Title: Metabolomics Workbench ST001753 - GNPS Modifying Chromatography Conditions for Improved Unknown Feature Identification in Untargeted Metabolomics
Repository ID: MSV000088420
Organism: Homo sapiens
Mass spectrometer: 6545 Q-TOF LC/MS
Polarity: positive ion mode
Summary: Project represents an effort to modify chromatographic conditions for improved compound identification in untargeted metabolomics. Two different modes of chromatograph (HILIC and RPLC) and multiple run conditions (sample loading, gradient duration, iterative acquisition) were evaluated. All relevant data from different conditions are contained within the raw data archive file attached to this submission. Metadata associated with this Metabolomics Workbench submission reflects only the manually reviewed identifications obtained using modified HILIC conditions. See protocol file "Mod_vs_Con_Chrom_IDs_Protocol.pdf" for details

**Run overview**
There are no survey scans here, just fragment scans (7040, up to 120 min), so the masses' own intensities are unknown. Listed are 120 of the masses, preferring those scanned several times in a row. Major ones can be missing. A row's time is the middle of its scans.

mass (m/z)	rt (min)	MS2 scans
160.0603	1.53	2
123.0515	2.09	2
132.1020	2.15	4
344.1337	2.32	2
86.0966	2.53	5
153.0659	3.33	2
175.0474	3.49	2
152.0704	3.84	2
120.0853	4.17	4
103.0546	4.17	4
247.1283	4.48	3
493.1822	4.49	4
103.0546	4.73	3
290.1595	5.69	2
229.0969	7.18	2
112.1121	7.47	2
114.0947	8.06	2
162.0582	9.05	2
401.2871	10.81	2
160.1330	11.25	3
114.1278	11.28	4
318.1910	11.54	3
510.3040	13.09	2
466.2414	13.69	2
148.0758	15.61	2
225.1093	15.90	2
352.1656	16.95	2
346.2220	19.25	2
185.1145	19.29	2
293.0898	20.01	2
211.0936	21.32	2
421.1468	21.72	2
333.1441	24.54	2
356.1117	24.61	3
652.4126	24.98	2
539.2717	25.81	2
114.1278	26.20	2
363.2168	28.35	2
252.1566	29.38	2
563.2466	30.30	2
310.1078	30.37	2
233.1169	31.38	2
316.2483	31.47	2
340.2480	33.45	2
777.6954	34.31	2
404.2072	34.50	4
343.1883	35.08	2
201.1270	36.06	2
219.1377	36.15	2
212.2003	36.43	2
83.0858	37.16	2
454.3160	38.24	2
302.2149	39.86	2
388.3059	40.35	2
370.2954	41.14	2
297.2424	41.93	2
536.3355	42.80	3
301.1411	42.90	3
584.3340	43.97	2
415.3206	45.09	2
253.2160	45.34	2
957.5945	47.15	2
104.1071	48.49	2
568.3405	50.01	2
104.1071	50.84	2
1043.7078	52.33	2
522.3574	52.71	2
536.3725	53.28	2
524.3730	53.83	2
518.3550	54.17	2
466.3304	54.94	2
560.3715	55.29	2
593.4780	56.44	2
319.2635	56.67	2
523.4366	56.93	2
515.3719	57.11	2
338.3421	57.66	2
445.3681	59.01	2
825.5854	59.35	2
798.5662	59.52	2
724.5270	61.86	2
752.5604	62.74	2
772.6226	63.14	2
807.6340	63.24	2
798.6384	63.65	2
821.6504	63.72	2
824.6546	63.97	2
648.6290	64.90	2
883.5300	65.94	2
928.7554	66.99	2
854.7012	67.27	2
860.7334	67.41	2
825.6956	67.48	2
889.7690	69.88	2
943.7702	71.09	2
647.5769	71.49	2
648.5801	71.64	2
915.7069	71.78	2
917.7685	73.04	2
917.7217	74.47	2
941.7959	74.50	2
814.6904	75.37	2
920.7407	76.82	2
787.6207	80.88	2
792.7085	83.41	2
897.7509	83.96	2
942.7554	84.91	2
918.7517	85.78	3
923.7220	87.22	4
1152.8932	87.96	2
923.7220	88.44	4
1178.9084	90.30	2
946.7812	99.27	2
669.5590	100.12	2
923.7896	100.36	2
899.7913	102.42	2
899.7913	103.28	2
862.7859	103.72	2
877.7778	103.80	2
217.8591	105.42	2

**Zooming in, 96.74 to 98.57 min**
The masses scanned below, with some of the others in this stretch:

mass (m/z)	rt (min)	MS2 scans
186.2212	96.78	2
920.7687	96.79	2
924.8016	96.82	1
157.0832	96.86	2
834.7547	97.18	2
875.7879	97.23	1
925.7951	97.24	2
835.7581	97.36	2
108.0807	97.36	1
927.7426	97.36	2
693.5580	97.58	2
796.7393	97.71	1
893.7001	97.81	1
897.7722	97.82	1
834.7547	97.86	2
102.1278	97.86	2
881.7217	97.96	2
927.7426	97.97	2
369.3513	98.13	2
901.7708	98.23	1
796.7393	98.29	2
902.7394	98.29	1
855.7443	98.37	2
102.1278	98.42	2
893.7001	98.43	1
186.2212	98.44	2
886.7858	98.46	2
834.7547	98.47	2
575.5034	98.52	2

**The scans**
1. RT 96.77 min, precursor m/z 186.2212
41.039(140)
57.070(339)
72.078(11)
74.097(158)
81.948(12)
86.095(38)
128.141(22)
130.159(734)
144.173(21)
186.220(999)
Composition C12H28N+; not identified further.
Peak assignments: 41.039 = C3H5+; 57.070 = C4H9+; 74.097 = C4H12N+; 130.159 = C8H20N+; 186.220 = precursor

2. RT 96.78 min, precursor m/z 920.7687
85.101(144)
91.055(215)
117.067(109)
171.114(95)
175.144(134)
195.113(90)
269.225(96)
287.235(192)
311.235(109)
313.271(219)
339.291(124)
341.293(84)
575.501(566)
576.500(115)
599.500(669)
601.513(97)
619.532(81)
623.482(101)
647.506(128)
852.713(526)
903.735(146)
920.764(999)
[M+NH4]+ of TG 56:8, C59H98O6 (rule-based lipid annotation).
Peak assignments: 85.101 = C6H13+; 269.225 = C20H29+; 339.291 = C24H37N+•; 575.501 = C37H67O4+; 576.500 = C36H66NO4+; 599.500 = C39H67O4+; 619.532 = C42H69NO2+•; 920.764 = precursor

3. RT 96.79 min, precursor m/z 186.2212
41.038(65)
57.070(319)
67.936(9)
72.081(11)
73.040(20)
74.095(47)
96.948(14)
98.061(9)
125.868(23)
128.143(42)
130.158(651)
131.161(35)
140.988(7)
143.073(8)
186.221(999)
Composition C12H28N+; not identified further. Class: Organonitrogen compounds.
Peak assignments: 41.038 = C3H5+; 57.070 = C4H9+; 74.095 = C4H12N+; 128.143 = C8H18N+; 130.158 = C8H20N+; 186.221 = precursor

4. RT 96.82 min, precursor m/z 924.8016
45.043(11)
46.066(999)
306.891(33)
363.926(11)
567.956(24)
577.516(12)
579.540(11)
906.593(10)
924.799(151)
Ion formula probably C59H106NO6+.

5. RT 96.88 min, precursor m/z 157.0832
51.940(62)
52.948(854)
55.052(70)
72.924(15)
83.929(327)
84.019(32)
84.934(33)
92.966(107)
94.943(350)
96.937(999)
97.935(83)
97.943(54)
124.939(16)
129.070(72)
Likely inorganic or metal-containing ion.

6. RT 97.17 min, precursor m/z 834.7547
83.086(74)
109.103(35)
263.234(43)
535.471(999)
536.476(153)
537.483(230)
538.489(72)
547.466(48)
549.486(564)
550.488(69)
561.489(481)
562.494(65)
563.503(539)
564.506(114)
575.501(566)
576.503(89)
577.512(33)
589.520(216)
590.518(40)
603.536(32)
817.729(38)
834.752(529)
triacylglycerol; TG 49:2; C52H96O6; [M+NH4]+. Only the total of carbons and double bonds is known.
Peak assignments: 83.086 = C6H11+; 535.471 = C34H63O4+; 549.486 = C35H65O4+; 561.489 = C36H65O4+; 563.503 = C36H67O4+; 575.501 = C37H67O4+; 589.520 = C38H69O4+; 834.752 = precursor

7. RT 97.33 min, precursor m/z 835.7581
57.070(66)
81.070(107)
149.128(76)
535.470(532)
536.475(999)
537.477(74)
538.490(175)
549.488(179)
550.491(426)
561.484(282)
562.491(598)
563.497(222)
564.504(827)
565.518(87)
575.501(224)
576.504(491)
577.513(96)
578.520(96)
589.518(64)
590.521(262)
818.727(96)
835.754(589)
By mass alone: 149.128 C6H17N2O2+, 81.070 C6H9+, 57.070 C4H9+. Formula: undetermined. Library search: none.

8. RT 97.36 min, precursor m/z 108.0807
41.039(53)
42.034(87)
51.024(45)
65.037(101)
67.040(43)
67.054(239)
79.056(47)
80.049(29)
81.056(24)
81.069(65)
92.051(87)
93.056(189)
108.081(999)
Ion formula probably C7H10N+. This spectrum alone may not be enough to confirm it.

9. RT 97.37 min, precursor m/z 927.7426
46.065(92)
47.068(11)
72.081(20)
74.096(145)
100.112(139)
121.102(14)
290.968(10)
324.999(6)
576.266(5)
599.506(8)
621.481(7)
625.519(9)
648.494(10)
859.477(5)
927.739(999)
By mass alone: 100.112 C6H14N+, 74.096 C4H12N+, 72.081 C4H10N+, 46.065 C2H8N+. Formula: undetermined. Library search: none.

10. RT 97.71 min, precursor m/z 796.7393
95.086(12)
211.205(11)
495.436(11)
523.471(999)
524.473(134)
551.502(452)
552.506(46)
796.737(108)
Level 3: TG 46:0 | C49H94O6 | [M+NH4]+. Only the total of carbons and double bonds is known.
Peak assignments: 523.471 = C33H63O4+; 551.502 = C35H67O4+; 796.737 = precursor

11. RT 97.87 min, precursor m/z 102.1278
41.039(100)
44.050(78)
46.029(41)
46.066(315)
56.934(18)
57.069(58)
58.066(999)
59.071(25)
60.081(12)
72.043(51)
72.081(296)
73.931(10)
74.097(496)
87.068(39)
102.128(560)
Tentatively Triethylamine, CCN(CC)CC or a related isomer (C6H15N, [M+H]+).
Peak assignments: 41.039 = C3H5+; 44.050 = C2H6N+; 46.066 = C2H8N+; 57.069 = C4H9+; 58.066 = C3H8N+; 72.081 = C4H10N+; 74.097 = C4H12N+; 102.128 = precursor
Chance of each structure for C6H15N [M+H]+: 47% Triethylamine, CCN(CC)CC; 53% other

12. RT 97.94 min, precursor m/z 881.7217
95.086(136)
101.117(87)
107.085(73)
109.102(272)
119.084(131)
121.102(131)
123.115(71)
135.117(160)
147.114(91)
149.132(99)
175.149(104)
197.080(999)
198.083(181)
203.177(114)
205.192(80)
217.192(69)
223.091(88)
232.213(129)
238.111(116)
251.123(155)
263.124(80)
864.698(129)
By mass alone: 149.132 C11H17+, 135.117 C10H15+, 109.102 C8H13+, 107.085 C8H11+, 95.086 C7H11+. Formula: undetermined. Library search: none.

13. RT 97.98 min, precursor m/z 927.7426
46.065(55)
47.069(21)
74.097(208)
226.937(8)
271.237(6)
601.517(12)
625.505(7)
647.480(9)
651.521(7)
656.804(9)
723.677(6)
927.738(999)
By mass alone: 74.097 C4H12N+, 46.065 C2H8N+. Formula: undetermined. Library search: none.

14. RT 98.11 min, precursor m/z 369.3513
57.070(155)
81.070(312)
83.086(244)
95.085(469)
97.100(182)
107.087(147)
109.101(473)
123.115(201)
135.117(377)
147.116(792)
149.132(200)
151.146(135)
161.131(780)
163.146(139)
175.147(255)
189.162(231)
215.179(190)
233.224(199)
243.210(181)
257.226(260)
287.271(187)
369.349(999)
Tentatively 5-beta-cholestan-3-beta,6-beta-diol, CC(C)CCCC(C)C1CCC2C3CC(O)C4CC(O)CCC4(C)C3CCC12C or a related isomer (C27H48O2, [M+H-2H2O]+). Class: Steroids and steroid derivatives.
Peak assignments: 57.070 = C4H9+; 81.070 = C6H9+; 83.086 = C6H11+; 95.085 = C7H11+; 97.100 = C7H13+; 109.101 = C8H13+; 135.117 = C10H15+; 147.116 = C11H15+; 149.132 = C11H17+; 161.131 = C12H17+; 175.147 = C13H19+; 215.179 = C16H23+; 243.210 = C18H27+; 257.226 = C19H29+; 369.349 = precursor

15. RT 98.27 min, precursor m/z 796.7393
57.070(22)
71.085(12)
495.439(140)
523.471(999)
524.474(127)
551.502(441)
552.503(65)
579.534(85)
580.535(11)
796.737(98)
Lipid: TG 46:0 (C49H94O6, [M+NH4]+).
Peak assignments: 495.439 = C31H59O4+; 523.471 = C33H63O4+; 551.502 = C35H67O4+; 579.534 = C37H71O4+; 796.737 = precursor

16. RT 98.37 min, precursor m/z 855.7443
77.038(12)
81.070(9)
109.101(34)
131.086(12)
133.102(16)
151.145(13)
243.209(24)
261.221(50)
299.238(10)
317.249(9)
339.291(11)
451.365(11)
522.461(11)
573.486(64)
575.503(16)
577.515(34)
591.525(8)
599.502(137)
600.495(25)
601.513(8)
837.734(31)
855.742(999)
Ion formula probably C55H99O6+.
Peak assignments: 77.038 = C6H5+; 81.070 = C6H9+; 109.101 = C8H13+; 131.086 = C10H11+; 261.221 = C18H29O+; 573.486 = C37H65O4+; 575.503 = C37H67O4+; 577.515 = C37H69O4+; 599.502 = C39H67O4+; 837.734 = C55H97O5+; 855.742 = precursor

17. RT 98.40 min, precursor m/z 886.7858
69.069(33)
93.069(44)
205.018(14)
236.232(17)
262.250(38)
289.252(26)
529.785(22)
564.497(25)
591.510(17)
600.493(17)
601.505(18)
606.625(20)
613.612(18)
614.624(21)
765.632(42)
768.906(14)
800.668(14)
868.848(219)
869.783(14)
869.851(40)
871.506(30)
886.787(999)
Ion formula probably C56H104NO6+.

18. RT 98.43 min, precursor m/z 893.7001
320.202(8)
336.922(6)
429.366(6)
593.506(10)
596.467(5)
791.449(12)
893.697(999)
Ion formula probably C55H98KO6+. This ion alone may not settle the call.

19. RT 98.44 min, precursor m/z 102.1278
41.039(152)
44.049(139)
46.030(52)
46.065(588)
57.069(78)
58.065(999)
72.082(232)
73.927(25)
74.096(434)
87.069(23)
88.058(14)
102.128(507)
Tentatively Triethylamine, CCN(CC)CC or a related isomer (C6H15N, [M+H]+). Class: Organonitrogen compounds.
Peak assignments: 41.039 = C3H5+; 44.049 = C2H6N+; 46.065 = C2H8N+; 57.069 = C4H9+; 58.065 = C3H8N+; 72.082 = C4H10N+; 74.096 = C4H12N+; 102.128 = precursor
Chance of each structure for C6H15N [M+H]+: 48% Triethylamine, CCN(CC)CC; 52% other

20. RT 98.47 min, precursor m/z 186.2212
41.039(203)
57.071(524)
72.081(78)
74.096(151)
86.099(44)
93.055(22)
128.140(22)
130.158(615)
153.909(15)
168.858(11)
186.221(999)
Composition C12H28N+; not identified further. Class: Organonitrogen compounds.
Peak assignments: 41.039 = C3H5+; 72.081 = C4H10N+; 74.096 = C4H12N+; 130.158 = C8H20N+; 186.221 = precursor

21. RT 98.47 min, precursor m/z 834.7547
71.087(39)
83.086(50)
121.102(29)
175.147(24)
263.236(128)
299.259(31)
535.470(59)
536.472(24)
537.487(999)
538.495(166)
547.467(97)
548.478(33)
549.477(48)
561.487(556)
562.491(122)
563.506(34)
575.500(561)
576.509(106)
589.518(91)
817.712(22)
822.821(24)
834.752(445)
Level 3: TG 49:2 | C52H96O6 | [M+NH4]+. Sum composition; the individual chains are not resolved.
Peak assignments: 83.086 = C6H11+; 263.236 = C18H31O+; 535.470 = C34H63O4+; 537.487 = C34H65O4+; 561.487 = C36H65O4+; 575.500 = C37H67O4+; 576.509 = C37H68O4+•; 589.518 = C38H69O4+; 834.752 = precursor

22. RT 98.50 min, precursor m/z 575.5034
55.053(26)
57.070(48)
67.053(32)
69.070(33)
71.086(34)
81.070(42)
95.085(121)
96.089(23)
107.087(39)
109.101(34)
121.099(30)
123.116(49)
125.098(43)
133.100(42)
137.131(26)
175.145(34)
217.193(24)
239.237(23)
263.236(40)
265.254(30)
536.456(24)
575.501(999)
Composition C37H67O4+; not identified further.

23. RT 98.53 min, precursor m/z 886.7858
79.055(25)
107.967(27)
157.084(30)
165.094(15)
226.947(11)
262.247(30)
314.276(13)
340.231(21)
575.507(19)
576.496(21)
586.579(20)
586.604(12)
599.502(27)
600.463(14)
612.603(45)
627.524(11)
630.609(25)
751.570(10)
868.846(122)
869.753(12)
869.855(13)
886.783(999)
Ion formula probably C56H104NO6+.

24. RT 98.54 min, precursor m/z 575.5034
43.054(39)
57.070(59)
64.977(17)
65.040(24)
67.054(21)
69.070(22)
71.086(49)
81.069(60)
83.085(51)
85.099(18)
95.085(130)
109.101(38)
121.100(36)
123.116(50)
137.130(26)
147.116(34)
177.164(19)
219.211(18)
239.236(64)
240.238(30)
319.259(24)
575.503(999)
Ion formula probably C37H67O4+.
Peak assignments: 43.054 = C3H7+; 57.070 = C4H9+; 67.054 = C5H7+; 69.070 = C5H9+; 71.086 = C5H11+; 81.069 = C6H9+; 83.085 = C6H11+; 95.085 = C7H11+; 109.101 = C8H13+; 121.100 = C9H13+; 123.116 = C9H15+; 147.116 = C11H15+; 219.211 = C16H27+; 239.236 = C16H31O+; 575.503 = precursor

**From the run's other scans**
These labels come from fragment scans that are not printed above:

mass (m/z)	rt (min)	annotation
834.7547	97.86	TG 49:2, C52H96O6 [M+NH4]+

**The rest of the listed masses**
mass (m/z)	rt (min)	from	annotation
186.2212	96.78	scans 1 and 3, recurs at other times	C12H28N+ (perhaps background, or a peak's tail)
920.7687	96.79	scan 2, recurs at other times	TG 56:8, C59H98O6 [M+NH4]+ (perhaps background, or a peak's tail)
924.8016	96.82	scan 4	tentatively C59H106NO6+
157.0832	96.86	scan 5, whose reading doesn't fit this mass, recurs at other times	unassigned (perhaps background, or a peak's tail)
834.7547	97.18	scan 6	TG 49:2, C52H96O6 [M+NH4]+
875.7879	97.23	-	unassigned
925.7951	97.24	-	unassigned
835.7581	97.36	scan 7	unassigned
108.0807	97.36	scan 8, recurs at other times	tentatively C7H10N+ (perhaps background, or a peak's tail)
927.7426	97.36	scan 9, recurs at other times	unassigned (perhaps background, or a peak's tail)
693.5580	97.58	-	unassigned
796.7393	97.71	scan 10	TG 46:0, C49H94O6 [M+NH4]+
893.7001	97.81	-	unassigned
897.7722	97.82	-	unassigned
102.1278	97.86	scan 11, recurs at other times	tentatively Triethylamine or an isomer, C6H15N [M+H]+, usually a lab contaminant (perhaps background, or a peak's tail)
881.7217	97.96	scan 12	unassigned
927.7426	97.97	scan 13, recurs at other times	unassigned (perhaps background, or a peak's tail)
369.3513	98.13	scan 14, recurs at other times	tentatively 5-beta-cholestan-3-beta,6-beta-diol or an isomer, C27H48O2 [M+H-2H2O]+ (perhaps background, or a peak's tail)
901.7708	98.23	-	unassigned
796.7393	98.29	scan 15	TG 46:0, C49H94O6 [M+NH4]+
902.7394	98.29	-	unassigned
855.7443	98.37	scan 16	tentatively C55H99O6+
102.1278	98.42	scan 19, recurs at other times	tentatively Triethylamine or an isomer, C6H15N [M+H]+, usually a lab contaminant (perhaps background, or a peak's tail)
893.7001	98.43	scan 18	tentatively C55H98KO6+
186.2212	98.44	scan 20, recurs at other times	C12H28N+ (perhaps background, or a peak's tail)
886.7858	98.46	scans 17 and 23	tentatively C56H104NO6+
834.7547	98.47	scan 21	TG 49:2, C52H96O6 [M+NH4]+
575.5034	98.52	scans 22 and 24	probably C37H67O4+